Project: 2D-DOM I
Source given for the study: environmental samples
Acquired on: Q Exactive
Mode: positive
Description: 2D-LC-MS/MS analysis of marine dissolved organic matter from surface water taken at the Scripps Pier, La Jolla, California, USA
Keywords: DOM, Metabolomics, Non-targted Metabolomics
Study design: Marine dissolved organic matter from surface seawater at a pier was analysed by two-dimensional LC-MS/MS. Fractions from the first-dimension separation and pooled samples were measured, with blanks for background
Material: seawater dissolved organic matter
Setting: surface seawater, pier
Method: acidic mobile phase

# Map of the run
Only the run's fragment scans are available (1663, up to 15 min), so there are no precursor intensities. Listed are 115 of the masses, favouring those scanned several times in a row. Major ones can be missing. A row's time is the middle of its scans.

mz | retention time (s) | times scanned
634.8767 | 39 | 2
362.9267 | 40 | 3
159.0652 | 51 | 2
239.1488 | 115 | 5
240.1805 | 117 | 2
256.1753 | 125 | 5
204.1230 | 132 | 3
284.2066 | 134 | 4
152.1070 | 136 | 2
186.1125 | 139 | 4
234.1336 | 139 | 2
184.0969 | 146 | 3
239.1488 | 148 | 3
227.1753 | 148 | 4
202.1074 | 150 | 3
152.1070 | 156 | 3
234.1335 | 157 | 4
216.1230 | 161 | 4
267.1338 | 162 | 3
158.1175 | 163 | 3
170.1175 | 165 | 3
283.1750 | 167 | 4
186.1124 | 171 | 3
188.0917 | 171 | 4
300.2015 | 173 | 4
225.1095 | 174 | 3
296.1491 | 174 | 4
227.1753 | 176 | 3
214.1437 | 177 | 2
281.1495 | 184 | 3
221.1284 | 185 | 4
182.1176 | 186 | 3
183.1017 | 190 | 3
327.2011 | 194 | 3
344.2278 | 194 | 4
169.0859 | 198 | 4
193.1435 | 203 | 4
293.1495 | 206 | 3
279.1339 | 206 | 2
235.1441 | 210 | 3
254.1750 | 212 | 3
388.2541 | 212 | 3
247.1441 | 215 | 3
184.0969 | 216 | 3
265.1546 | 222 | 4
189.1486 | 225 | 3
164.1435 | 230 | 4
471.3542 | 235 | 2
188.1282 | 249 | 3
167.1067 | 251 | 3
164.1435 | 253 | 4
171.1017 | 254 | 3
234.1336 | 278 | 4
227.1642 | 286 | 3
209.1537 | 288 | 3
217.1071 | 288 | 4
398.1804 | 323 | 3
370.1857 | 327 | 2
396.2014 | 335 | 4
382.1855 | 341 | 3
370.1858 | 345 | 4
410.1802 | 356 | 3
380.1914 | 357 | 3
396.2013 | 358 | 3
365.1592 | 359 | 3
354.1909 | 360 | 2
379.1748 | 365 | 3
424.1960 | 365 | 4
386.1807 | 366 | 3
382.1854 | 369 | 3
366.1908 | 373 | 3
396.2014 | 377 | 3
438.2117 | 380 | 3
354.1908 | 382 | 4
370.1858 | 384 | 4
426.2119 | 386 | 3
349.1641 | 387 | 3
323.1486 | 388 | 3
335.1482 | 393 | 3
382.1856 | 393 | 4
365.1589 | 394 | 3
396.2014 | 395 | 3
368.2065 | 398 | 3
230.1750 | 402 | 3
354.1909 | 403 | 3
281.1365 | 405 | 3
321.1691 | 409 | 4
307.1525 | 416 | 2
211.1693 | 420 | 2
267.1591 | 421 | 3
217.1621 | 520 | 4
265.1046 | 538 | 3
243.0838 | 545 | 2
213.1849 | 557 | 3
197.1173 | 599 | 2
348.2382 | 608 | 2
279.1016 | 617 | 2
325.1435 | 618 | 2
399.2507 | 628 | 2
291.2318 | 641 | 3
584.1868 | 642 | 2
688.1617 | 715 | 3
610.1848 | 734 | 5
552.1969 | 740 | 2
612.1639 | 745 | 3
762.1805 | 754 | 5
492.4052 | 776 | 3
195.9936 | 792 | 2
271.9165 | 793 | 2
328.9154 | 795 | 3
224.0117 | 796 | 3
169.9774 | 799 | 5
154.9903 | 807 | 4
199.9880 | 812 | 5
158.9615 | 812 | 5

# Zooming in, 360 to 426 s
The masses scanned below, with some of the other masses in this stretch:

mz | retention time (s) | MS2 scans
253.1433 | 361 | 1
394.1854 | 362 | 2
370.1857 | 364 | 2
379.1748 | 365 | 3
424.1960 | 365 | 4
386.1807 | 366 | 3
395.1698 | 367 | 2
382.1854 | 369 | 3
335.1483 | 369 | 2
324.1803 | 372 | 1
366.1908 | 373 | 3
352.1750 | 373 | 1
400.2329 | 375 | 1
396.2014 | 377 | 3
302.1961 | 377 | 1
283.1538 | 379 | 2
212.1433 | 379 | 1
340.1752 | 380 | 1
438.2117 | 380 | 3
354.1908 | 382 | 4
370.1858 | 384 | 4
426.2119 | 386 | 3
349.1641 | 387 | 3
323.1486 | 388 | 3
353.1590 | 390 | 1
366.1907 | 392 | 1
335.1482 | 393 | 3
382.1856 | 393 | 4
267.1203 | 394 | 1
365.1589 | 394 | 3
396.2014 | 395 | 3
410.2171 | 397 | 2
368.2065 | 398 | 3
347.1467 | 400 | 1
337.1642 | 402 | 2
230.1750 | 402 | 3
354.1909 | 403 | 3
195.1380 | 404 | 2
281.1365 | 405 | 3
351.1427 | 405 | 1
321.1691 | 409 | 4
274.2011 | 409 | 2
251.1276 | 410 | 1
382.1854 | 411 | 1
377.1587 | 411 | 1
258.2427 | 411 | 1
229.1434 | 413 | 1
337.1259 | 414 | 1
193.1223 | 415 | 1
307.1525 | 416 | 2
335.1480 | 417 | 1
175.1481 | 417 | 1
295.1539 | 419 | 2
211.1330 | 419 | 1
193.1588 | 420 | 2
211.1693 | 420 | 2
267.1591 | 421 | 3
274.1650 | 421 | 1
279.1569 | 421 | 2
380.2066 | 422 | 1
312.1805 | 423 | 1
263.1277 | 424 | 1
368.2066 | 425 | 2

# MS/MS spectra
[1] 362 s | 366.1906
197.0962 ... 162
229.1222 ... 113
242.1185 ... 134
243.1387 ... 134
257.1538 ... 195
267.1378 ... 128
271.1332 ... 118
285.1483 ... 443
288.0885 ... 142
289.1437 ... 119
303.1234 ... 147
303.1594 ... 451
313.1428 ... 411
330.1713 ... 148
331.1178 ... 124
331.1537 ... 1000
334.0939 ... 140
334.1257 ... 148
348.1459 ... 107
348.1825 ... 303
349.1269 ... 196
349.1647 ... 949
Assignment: Ion formula C19H28NO6+; adduct and structure open.
Peaks: 349.1647: C19H25O6+ loss of NH3 | 331.1537: C19H23O5+ loss of H2O + NH3 | 330.1713: C19H24NO4+ loss of 2 H2O | 303.1594: C18H23O4+ loss of CH5NO2 | 303.1234: C17H19O5+ | 289.1437: C17H21O4+ loss of C2H7NO2 | 285.1483: C18H21O3+ | 271.1332: C17H19O3+ | 267.1378: C18H19O2+ | 257.1538: C17H21O2+ | 243.1387: C16H19O2+ | 229.1222: C15H17O2+ | 197.0962: C14H13O+

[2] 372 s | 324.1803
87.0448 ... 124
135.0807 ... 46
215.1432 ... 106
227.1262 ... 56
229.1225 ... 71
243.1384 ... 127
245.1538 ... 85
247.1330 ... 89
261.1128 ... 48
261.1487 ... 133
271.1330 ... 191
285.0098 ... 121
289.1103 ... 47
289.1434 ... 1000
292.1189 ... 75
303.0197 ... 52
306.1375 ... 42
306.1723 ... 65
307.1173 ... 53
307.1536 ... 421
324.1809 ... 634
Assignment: Likely formula C17H22O5 ([M+NH4]+, ion C17H26NO5+).
Ranked candidates for C17H22O5 [M+NH4]+: Tenulin, CC1CC2OC(=O)C3(C)C2C(OC3(C)O)C2(C)C(=O)C=CC12, p=0.34 | CC1CCC23C4C(=O)OC2(C1)OC1OC(=O)C4C1(C)C3(C)C, p=0.04 | CC1CCC2C(=C3CC3)C(=O)OC3OC4(C)CCC1C32OO4, p=0.04 | CC(=O)CC1C(=O)OC2C(=CCC(=O)O)C(=C(C)C)CCC12, p=0.04 | CC12C(=O)OC3CC4C(=O)CCCC4C4(CCC1(O)OC4)C32, p=0.03 | other, p=0.51
Peaks: 324.1809: C17H26NO5+ (precursor) | 289.1434: C17H21O4+ loss of H2O + NH3 | 271.1330: C17H19O3+ loss of 2 H2O + NH3 | 261.1487: C16H21O3+ loss of CH5NO2 | 261.1128: C15H17O4+ | 247.1330: C15H19O3+ loss of C2H7NO2 | 245.1538: C16H21O2+ loss of CH5NO3 | 243.1384: C16H19O2+ | 229.1225: C15H17O2+ | 215.1432: C15H19O+ | 135.0807: C9H11O+ | 87.0448: C4H7O2+

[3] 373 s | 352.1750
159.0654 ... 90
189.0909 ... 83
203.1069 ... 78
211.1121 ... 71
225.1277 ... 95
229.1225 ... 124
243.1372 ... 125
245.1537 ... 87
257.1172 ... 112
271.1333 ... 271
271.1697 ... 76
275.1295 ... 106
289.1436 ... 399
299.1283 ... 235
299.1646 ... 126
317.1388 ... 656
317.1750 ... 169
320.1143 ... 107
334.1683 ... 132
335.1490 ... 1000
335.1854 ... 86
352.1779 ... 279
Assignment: Ion formula C18H26NO6+; adduct and structure open.
Peaks: 352.1779: C18H26NO6+ (precursor) | 335.1490: C18H23O6+ loss of NH3 | 317.1388: C18H21O5+ loss of H2O + NH3 | 299.1283: C18H19O4+ loss of 2 H2O + NH3 | 289.1436: C17H21O4+ loss of CH5NO2 | 271.1333: C17H19O3+ | 257.1172: C16H17O3+ | 245.1537: C16H21O2+ | 229.1225: C15H17O2+ | 225.1277: C16H17O+ | 211.1121: C15H15O+ | 203.1069: C13H15O2+ | 189.0909: C12H13O2+ | 159.0654: C7H11O4+

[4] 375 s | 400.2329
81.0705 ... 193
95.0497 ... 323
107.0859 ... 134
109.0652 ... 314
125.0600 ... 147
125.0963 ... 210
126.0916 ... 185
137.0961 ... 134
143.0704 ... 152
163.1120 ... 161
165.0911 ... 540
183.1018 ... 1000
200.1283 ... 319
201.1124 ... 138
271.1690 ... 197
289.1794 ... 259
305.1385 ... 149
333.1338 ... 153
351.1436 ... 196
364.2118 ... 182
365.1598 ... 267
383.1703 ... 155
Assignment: Ion formula C20H34NO7+; adduct and structure open.
Peaks: 364.2118: C20H30NO5+ loss of 2 H2O | 305.1385: C17H21O5+ | 289.1794: C18H25O3+ | 271.1690: C18H23O2+ | 201.1124: C10H17O4+ | 200.1283: C10H18NO3+ | 183.1018: C10H15O3+ | 165.0911: C10H13O2+ | 163.1120: C11H15O+ | 143.0704: C7H11O3+ | 137.0961: C9H13O+ | 125.0963: C8H13O+ | 125.0600: C7H9O2+ | 109.0652: C7H9O+ | 107.0859: C8H11+ | 95.0497: C6H7O+ | 81.0705: C6H9+

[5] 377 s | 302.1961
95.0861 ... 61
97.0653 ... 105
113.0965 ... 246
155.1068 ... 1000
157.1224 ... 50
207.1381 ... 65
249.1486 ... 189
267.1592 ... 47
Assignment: Likely formula C15H24O5 ([M+NH4]+, ion C15H28NO5+).
Peaks: 267.1592: C15H23O4+ loss of H2O + NH3 | 249.1486: C15H21O3+ loss of 2 H2O + NH3 | 207.1381: C13H19O2+ | 157.1224: C9H17O2+ | 155.1068: C9H15O2+ | 113.0965: C7H13O+ | 97.0653: C6H9O+ | 95.0861: C7H11+

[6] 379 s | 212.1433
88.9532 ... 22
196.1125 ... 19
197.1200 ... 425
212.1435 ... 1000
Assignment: Likely formula C15H17N ([M+H]+, ion C15H18N+).
Peaks: 212.1435: C15H18N+ (precursor) | 197.1200: C14H15N+• | 196.1125: C14H14N+ loss of CH4

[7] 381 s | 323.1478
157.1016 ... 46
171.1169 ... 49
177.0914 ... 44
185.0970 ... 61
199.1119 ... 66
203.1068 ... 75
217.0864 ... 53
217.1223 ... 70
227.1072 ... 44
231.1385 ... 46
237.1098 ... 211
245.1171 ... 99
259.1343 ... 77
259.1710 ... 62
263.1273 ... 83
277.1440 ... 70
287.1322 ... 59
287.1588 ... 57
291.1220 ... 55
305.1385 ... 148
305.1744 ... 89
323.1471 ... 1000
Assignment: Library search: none. No formula scored well. Precursor loses H2O to 305.1385, CH4O to 291.1220, CH2O2 to 277.1440, C2H4O2 to 263.1273. Small ions: 171.1169 C13H15+, 157.1016 C12H13+.

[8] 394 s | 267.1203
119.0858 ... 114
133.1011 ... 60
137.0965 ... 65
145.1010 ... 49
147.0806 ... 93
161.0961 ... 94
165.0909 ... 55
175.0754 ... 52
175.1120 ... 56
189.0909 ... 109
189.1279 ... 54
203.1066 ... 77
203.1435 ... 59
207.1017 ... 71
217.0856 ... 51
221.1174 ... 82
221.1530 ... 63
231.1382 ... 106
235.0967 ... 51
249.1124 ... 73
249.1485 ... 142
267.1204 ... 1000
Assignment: Tentative composition C12H20NaO5+.
Peaks: 267.1204: C12H20NaO5+ (precursor) | 207.1017: C12H15O3+ | 189.0909: C12H13O2+ | 175.1120: C12H15O+ | 175.0754: C11H11O2+ | 165.0909: C10H13O2+ | 161.0961: C11H13O+ | 147.0806: C10H11O+ | 145.1010: C11H13+ | 137.0965: C9H13O+ | 133.1011: C10H13+ | 119.0858: C9H11+

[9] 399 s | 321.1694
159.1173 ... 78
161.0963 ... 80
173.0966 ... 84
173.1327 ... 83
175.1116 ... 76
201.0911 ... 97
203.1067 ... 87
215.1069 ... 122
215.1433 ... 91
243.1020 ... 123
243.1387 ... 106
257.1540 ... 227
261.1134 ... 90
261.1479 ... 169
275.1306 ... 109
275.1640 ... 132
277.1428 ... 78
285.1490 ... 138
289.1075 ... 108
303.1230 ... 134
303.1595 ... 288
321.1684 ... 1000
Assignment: Likely formula C18H24O5 ([M+H]+, ion C18H25O5+).
Peaks: 321.1684: C18H25O5+ (precursor) | 303.1595: C18H23O4+ loss of H2O | 285.1490: C18H21O3+ loss of 2 H2O | 275.1640: C17H23O3+ loss of CH2O2 | 261.1134: C15H17O4+ loss of C3H8O | 257.1540: C17H21O2+ loss of CH2O2 + H2O | 243.1387: C16H19O2+ loss of C2H6O3 | 243.1020: C15H15O3+ | 215.1433: C15H19O+ | 215.1069: C14H15O2+ | 203.1067: C13H15O2+ | 201.0911: C13H13O2+ | 175.1116: C12H15O+ | 173.1327: C13H17+ | 173.0966: C12H13O+ | 161.0963: C11H13O+ | 159.1173: C12H15+

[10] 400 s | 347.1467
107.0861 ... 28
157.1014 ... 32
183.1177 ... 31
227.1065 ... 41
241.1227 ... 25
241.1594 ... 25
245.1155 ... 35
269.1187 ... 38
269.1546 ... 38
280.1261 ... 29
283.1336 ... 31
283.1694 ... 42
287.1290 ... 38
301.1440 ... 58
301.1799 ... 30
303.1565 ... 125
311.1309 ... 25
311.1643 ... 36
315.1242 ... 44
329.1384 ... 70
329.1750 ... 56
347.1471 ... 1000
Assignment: Tentative composition C17H24NaO6+.
Peaks: 347.1471: C17H24NaO6+ (precursor) | 303.1565: C16H24NaO4+ loss of CO2 | 287.1290: C17H19O4+ | 269.1187: C17H17O3+ | 245.1155: C13H18NaO3+ | 241.1227: C16H17O2+ | 227.1065: C15H15O2+ | 183.1177: C14H15+ | 157.1014: C12H13+ | 107.0861: C8H11+

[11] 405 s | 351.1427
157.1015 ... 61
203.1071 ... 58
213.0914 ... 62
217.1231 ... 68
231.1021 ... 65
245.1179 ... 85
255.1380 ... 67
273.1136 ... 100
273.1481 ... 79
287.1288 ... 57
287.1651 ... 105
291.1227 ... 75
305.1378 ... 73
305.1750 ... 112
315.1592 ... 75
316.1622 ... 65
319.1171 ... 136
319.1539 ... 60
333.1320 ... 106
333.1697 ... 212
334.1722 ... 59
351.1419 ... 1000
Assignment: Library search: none. No formula scored well. Precursor loses H2O to 333.1320, CH4O to 319.1171, CH2O2 to 305.1378, C2H4O2 to 291.1227. Small ions: 157.1015 C12H13+.

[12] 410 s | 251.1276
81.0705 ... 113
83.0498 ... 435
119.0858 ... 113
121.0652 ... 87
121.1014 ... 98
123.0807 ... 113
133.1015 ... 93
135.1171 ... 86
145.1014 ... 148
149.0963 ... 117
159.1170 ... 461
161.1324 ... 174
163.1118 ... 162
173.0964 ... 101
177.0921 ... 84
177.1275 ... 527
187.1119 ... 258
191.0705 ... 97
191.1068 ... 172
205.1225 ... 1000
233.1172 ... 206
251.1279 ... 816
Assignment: Likely formula C14H18O4 ([M+H]+, ion C14H19O4+).
Peaks: 251.1279: C14H19O4+ (precursor) | 233.1172: C14H17O3+ loss of H2O | 205.1225: C13H17O2+ loss of CH2O2 | 191.1068: C12H15O2+ loss of C2H4O2 | 191.0705: C11H11O3+ loss of C3H8O | 187.1119: C13H15O+ loss of CH2O2 + H2O | 177.1275: C12H17O+ loss of C2H2O3 | 177.0921: C11H13O2+ loss of C3H6O2 | 173.0964: C12H13O+ loss of C2H6O3 | 163.1118: C11H15O+ loss of C3H4O3 | 161.1324: C12H17+ loss of C2H2O4 | 159.1170: C12H15+ loss of C2H4O4 | 149.0963: C10H13O+ | 145.1014: C11H13+ | 135.1171: C10H15+ | 133.1015: C10H13+ | 123.0807: C8H11O+ | 121.1014: C9H13+ | 121.0652: C8H9O+ | 119.0858: C9H11+ | 83.0498: C5H7O+ | 81.0705: C6H9+

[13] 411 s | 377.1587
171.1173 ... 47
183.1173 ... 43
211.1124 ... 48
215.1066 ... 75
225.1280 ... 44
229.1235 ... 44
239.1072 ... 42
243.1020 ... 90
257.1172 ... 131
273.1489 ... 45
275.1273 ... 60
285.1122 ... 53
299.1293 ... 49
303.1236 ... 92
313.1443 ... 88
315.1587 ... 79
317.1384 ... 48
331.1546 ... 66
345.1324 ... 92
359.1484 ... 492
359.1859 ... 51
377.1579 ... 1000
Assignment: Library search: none. Ranked ion formulas (unconfirmed): C15H26ClN4O5+ 0.11. Precursor loses H2O to 359.1484, CH4O to 345.1324, CH2O2 + H2O to 313.1443, C6H10O5 to 215.1066. Small ions: 171.1173 C13H15+.

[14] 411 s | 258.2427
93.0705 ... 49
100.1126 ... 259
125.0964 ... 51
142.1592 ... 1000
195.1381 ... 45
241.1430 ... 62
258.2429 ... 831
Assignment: Likely formula C15H31NO2 ([M+H]+, ion C15H32NO2+).
Peaks: 258.2429: C15H32NO2+ (precursor) | 142.1592: C9H20N+ | 125.0964: C8H13O+ | 100.1126: C6H14N+ | 93.0705: C7H9+

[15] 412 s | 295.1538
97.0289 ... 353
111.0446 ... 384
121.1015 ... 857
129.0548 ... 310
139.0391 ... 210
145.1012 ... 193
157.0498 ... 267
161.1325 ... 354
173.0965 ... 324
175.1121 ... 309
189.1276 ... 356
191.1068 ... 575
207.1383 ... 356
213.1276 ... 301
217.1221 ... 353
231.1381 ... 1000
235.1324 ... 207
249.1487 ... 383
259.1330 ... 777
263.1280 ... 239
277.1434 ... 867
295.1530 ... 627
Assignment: Likely formula C16H22O5 ([M+H]+, ion C16H23O5+).
Peaks: 295.1530: C16H23O5+ (precursor) | 277.1434: C16H21O4+ loss of H2O | 263.1280: C15H19O4+ loss of CH4O | 259.1330: C16H19O3+ loss of 2 H2O | 249.1487: C15H21O3+ loss of CH2O2 | 235.1324: C14H19O3+ loss of C2H4O2 | 231.1381: C15H19O2+ loss of CH2O2 + H2O | 217.1221: C14H17O2+ loss of C2H6O3 | 213.1276: C15H17O+ | 207.1383: C13H19O2+ loss of C3H4O3 | 191.1068: C12H15O2+ | 189.1276: C13H17O+ | 175.1121: C12H15O+ | 173.0965: C12H13O+ | 161.1325: C12H17+ | 157.0498: C7H9O4+ | 145.1012: C11H13+ | 139.0391: C7H7O3+ | 129.0548: C6H9O3+ | 121.1015: C9H13+ | 111.0446: C6H7O2+ | 97.0289: C5H5O2+

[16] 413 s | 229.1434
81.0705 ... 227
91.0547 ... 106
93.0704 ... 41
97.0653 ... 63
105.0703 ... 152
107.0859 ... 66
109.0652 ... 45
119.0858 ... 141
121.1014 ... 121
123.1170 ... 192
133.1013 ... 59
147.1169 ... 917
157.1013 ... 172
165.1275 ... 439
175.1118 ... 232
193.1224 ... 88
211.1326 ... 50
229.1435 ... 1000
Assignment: Tentative: FA 12:2;O2 (C12H20O4, [M+H]+). Compound class: fatty acid.
Peaks: 229.1435: C12H21O4+ (precursor) | 193.1224: C12H17O2+ loss of 2 H2O | 175.1118: C12H15O+ loss of 3 H2O | 165.1275: C11H17O+ loss of CH2O2 + H2O | 157.1013: C12H13+ | 147.1169: C11H15+ | 133.1013: C10H13+ | 123.1170: C9H15+ | 121.1014: C9H13+ | 119.0858: C9H11+ | 109.0652: C7H9O+ | 107.0859: C8H11+ | 105.0703: C8H9+ | 97.0653: C6H9O+ | 93.0704: C7H9+ | 91.0547: C7H7+ | 81.0705: C6H9+

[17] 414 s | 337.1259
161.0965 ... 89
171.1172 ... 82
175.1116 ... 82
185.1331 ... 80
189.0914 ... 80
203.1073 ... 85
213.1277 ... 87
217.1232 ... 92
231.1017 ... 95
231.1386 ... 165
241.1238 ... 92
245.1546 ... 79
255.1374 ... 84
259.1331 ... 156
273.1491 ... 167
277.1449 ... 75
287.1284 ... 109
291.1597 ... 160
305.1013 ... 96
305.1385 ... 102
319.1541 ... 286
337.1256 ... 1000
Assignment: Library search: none. No formula scored well. Precursor loses CH4O to 305.1013. Small ions: 171.1172 C13H15+.

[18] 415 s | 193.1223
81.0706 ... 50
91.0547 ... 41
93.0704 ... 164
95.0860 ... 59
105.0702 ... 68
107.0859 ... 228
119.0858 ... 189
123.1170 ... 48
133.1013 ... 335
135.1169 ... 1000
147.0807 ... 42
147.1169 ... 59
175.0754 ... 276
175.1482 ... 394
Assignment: Elutes with scan 16, and together they fit one molecule, C12H20O4, as [M+H]+ there and [M+H-2H2O]+ here. The ion is then C12H17O2+.
Ranked candidates: Jasmonic acid, CCC=CCC1C(=O)CCC1CC(=O)O as [M+H-H2O]+, p=0.08 | CC(C)=CC12C(=O)CC1CCC2C=O as [M+H]+, p=0.03 | other, p=0.89
Peaks: 147.1169: C11H15+ loss of CH2O2 | 147.0807: C10H11O+ loss of C2H6O | 135.1169: C10H15+ loss of C2H2O2 | 133.1013: C10H13+ loss of C2H4O2 | 123.1170: C9H15+ loss of C3H2O2 | 119.0858: C9H11+ loss of C3H6O2 | 107.0859: C8H11+ loss of C4H6O2 | 105.0702: C8H9+ loss of C4H8O2 | 95.0860: C7H11+ loss of C5H6O2 | 93.0704: C7H9+ | 91.0547: C7H7+ | 81.0706: C6H9+

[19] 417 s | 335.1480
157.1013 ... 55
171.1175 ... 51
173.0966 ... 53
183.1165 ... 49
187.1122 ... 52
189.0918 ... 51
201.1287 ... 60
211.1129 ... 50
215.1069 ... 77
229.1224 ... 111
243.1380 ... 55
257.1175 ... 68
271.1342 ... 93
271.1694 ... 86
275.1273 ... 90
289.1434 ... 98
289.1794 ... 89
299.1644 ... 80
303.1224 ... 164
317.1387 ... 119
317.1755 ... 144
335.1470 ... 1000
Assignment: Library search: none. No formula scored well. Precursor loses H2O to 317.1387, CH4O to 303.1224, CH2O2 to 289.1434, C2H4O2 to 275.1273. Small ions: 171.1175 C13H15+, 157.1013 C12H13+.

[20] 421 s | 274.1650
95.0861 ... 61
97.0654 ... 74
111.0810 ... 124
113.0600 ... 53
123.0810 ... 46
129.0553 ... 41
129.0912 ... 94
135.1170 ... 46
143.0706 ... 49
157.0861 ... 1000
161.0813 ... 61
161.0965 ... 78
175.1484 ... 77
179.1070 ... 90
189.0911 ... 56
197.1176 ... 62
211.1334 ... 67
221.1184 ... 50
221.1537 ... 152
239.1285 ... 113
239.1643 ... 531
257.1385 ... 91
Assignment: Tentative composition C13H24NO5+.
Peaks: 257.1385: C13H21O5+ loss of NH3 | 239.1285: C13H19O4+ loss of H2O + NH3 | 221.1184: C13H17O3+ loss of 2 H2O + NH3 | 211.1334: C12H19O3+ loss of CH5NO2 | 197.1176: C11H17O3+ loss of C2H7NO2 | 189.0911: C12H13O2+ | 179.1070: C11H15O2+ | 161.0965: C11H13O+ | 161.0813: C7H13O4+ | 157.0861: C8H13O3+ | 143.0706: C7H11O3+ | 135.1170: C10H15+ | 129.0912: C7H13O2+ | 129.0553: C6H9O3+ | 123.0810: C8H11O+ | 113.0600: C6H9O2+ | 111.0810: C7H11O+ | 97.0654: C6H9O+ | 95.0861: C7H11+

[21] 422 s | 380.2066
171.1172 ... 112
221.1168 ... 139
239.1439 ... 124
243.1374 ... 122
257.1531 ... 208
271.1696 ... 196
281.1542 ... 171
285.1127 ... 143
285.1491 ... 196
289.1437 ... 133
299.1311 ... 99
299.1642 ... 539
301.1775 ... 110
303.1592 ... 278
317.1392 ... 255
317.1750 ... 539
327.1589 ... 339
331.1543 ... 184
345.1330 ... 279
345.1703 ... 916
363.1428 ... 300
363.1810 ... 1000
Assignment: Likely formula C20H26O6 ([M+NH4]+, ion C20H30NO6+).
Peaks: 363.1810: C20H27O6+ loss of NH3 | 345.1703: C20H25O5+ loss of H2O + NH3 | 331.1543: C19H23O5+ | 327.1589: C20H23O4+ loss of 2 H2O + NH3 | 317.1750: C19H25O4+ loss of CH5NO2 | 317.1392: C18H21O5+ | 303.1592: C18H23O4+ loss of C2H7NO2 | 299.1642: C19H23O3+ | 289.1437: C17H21O4+ loss of C3H9NO2 | 285.1491: C18H21O3+ | 285.1127: C17H17O4+ | 281.1542: C19H21O2+ | 271.1696: C18H23O2+ | 257.1531: C17H21O2+ | 239.1439: C17H19O+ | 221.1168: C13H17O3+ | 171.1172: C13H15+

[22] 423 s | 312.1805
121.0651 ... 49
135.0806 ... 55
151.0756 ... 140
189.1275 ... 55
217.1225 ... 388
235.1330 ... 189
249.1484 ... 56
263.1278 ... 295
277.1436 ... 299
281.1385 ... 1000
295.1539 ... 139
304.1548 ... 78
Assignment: Elutes with scan 15, and together they fit one molecule, C16H22O5, as [M+H]+ there and [M+NH4]+ here. So this ion is probably C16H26NO5+.
Peaks: 295.1539: C16H23O5+ loss of NH3 | 281.1385: C15H21O5+ loss of CH5N | 277.1436: C16H21O4+ loss of H2O + NH3 | 263.1278: C15H19O4+ | 249.1484: C15H21O3+ loss of CH5NO2 | 235.1330: C14H19O3+ loss of C2H7NO2 | 217.1225: C14H17O2+ | 189.1275: C13H17O+ | 151.0756: C9H11O2+ | 135.0806: C9H11O+ | 121.0651: C8H9O+

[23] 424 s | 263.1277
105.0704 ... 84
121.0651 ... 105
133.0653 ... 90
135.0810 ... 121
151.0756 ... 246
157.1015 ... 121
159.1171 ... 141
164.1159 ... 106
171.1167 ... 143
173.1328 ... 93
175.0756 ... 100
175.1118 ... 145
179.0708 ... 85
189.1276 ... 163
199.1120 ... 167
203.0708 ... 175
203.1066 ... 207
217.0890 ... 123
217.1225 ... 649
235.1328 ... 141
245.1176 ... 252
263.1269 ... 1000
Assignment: Ion formula C15H19O4+; adduct and structure open.
Peaks: 263.1269: C15H19O4+ (precursor) | 245.1176: C15H17O3+ loss of H2O | 235.1328: C14H19O3+ loss of CO | 217.1225: C14H17O2+ loss of CH2O2 | 203.1066: C13H15O2+ loss of C2H4O2 | 203.0708: C12H11O3+ loss of C3H8O | 199.1120: C14H15O+ loss of CH2O2 + H2O | 189.1276: C13H17O+ loss of C2H2O3 | 179.0708: C10H11O3+ loss of C5H8O | 175.1118: C12H15O+ loss of C3H4O3 | 175.0756: C11H11O2+ loss of C4H8O2 | 173.1328: C13H17+ loss of C2H2O4 | 171.1167: C13H15+ loss of C2H4O4 | 159.1171: C12H15+ | 157.1015: C12H13+ | 151.0756: C9H11O2+ | 135.0810: C9H11O+ | 133.0653: C9H9O+ | 121.0651: C8H9O+ | 105.0704: C8H9+

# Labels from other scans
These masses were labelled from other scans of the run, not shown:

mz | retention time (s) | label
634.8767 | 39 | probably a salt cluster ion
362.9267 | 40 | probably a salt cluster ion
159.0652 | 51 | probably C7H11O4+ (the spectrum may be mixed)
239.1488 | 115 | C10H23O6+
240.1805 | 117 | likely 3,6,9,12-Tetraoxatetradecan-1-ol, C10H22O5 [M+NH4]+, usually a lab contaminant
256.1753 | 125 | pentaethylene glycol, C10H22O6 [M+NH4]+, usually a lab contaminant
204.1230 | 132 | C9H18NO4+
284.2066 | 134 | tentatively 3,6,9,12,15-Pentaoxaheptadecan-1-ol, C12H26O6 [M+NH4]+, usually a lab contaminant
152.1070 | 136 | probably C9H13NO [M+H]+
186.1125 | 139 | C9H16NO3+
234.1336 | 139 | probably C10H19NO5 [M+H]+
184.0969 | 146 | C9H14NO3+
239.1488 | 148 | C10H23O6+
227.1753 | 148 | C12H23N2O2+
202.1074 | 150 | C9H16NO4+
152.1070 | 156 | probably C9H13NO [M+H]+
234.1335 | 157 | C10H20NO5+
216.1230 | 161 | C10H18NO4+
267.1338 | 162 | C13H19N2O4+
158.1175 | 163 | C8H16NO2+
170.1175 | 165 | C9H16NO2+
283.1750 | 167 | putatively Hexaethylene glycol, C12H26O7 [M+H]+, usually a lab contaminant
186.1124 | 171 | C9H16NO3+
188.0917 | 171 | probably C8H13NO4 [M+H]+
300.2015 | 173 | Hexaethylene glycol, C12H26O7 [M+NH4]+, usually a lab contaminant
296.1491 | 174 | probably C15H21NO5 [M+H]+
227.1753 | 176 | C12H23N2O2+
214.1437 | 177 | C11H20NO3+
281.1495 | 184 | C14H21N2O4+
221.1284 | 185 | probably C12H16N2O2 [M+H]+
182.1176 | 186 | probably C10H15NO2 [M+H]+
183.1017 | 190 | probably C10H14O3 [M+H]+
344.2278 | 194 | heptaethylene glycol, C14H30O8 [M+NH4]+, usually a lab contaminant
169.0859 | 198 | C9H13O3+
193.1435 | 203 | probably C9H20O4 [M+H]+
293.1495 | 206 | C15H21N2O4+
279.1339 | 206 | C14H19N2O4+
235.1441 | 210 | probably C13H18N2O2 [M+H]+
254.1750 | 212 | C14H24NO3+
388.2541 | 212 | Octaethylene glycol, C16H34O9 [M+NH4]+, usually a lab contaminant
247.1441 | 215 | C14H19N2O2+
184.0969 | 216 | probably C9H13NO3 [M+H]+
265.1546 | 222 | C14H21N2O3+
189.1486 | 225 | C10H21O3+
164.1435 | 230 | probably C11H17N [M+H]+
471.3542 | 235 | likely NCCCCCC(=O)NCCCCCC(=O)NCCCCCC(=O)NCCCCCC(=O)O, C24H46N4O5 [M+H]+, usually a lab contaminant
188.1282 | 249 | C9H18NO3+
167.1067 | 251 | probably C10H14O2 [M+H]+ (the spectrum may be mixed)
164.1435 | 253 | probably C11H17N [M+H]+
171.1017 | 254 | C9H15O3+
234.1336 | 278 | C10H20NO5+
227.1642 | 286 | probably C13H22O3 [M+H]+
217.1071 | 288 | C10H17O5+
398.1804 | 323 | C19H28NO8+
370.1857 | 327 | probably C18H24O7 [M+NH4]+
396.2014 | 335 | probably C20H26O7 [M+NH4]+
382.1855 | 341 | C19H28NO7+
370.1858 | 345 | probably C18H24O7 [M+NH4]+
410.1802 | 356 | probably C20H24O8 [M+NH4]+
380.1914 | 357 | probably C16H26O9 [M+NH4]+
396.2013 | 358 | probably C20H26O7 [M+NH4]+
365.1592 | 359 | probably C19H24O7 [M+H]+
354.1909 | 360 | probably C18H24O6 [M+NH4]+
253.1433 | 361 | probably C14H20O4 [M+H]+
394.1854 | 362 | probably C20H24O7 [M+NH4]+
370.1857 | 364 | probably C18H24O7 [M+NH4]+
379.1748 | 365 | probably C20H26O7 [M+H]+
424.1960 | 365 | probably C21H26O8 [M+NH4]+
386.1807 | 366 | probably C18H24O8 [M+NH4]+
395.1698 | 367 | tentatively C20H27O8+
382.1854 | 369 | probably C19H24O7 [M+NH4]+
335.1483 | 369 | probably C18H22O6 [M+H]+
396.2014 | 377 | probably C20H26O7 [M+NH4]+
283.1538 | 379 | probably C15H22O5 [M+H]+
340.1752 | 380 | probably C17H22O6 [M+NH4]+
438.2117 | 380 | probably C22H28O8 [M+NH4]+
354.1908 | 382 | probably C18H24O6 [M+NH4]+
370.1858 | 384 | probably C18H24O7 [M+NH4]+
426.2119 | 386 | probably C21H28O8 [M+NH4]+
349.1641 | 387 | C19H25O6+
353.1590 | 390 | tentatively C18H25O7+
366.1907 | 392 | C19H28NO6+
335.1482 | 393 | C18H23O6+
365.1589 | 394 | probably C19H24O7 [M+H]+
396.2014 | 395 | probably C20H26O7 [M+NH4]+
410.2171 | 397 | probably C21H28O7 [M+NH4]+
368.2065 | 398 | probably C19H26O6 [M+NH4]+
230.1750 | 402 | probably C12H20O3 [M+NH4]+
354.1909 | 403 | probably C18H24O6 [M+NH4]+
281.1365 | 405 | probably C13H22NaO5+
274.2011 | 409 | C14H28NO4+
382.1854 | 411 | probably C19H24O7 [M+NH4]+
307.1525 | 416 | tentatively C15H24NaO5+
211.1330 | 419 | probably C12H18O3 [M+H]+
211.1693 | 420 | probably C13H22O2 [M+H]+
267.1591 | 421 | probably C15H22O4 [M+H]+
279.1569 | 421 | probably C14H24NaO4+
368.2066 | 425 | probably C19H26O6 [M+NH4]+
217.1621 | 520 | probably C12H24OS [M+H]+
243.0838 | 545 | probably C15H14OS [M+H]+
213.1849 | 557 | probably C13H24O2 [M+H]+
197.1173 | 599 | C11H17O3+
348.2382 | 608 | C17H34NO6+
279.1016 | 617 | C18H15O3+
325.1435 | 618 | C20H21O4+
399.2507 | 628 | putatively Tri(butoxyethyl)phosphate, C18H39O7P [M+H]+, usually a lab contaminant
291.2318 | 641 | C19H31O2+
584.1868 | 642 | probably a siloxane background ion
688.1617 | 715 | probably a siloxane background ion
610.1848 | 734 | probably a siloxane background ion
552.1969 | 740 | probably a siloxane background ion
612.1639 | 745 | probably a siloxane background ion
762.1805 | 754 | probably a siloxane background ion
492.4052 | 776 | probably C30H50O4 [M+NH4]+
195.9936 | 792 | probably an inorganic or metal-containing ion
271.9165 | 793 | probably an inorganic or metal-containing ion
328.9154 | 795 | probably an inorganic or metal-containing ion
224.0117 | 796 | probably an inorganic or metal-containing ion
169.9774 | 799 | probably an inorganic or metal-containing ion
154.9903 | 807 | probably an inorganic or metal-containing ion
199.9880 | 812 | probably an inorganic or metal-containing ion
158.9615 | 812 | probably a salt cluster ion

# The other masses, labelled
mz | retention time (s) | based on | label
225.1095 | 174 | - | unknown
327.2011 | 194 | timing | probably [M+H]+ of the molecule that gives 344.2278 (heptaethylene glycol), usually a lab contaminant
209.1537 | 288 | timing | probably [M+H-H2O]+ of the molecule that gives 227.1642 (C13H22O3)
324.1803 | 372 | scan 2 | probably C17H22O5 [M+NH4]+
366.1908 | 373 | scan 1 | C19H28NO6+
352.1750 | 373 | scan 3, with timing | probably [M+NH4]+ of the molecule that gives 335.1483 (C18H22O6)
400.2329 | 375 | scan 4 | C20H34NO7+
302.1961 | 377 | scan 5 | probably C15H24O5 [M+NH4]+
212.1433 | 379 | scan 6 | probably C15H17N [M+H]+
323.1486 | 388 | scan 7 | unknown
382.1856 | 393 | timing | probably [M+NH4]+ of the molecule that gives 365.1589 (C19H24O7)
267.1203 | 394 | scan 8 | tentatively C12H20NaO5+
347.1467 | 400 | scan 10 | tentatively C17H24NaO6+
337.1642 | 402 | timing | probably [M+H]+ of the molecule that gives 354.1909 (C18H24O6)
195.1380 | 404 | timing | probably [M+H-H2O]+ of the molecule that gives 230.1750 (C12H20O3)
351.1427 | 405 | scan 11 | unknown
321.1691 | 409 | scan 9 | probably C18H24O5 [M+H]+
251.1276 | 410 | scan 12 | probably C14H18O4 [M+H]+
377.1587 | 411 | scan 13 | unknown
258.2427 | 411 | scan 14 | probably C15H31NO2 [M+H]+
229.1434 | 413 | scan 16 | tentatively FA 12:2;O2 or an isomer, C12H20O4 [M+H]+
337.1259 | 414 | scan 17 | unknown
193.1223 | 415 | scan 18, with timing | probably [M+H-2H2O]+ of the molecule that gives 229.1434 (tentatively FA 12:2;O2 or an isomer)
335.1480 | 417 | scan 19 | unknown
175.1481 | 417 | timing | probably [M+H-2H2O]+ of the molecule that gives 211.1693 (C13H22O2)
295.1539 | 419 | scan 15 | probably C16H22O5 [M+H]+
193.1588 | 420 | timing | probably [M+H-H2O]+ of the molecule that gives 211.1693 (C13H22O2)
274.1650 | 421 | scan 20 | tentatively C13H24NO5+
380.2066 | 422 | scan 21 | probably C20H26O6 [M+NH4]+
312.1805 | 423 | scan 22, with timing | probably [M+NH4]+ of the molecule that gives 295.1539 (C16H22O5)
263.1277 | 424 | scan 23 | C15H19O4+
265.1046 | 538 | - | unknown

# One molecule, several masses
- At 194 s, 2 masses probably come from one molecule, heptaethylene glycol (C14H30O8), usually a lab contaminant: 344.2278 [M+NH4]+ and 327.2011 [M+H]+.
- At 286 s, 2 masses probably come from one molecule, C13H22O3: 227.1642 [M+H]+ and 209.1537 [M+H-H2O]+.
- At 369 s, 2 masses probably come from one molecule, C18H22O6: 335.1483 [M+H]+ and 352.1750 [M+NH4]+.
- At 394 s, 2 masses probably come from one molecule, C19H24O7: 365.1589 [M+H]+ and 382.1856 [M+NH4]+.
- At 402 s, 2 masses probably come from one molecule, C12H20O3: 230.1750 [M+NH4]+ and 195.1380 [M+H-H2O]+.
- At 403 s, 2 masses probably come from one molecule, C18H24O6: 354.1909 [M+NH4]+ and 337.1642 [M+H]+.
- At 413 s, 2 masses probably come from one molecule, tentatively FA 12:2;O2 or an isomer (C12H20O4): 229.1434 [M+H]+ and 193.1223 [M+H-2H2O]+.
- At 419 s, 2 masses probably come from one molecule, C16H22O5: 295.1539 [M+H]+ and 312.1805 [M+NH4]+.
- At 420 s, 3 masses probably come from one molecule, C13H22O2: 211.1693 [M+H]+, 193.1588 [M+H-H2O]+ and 175.1481 [M+H-2H2O]+.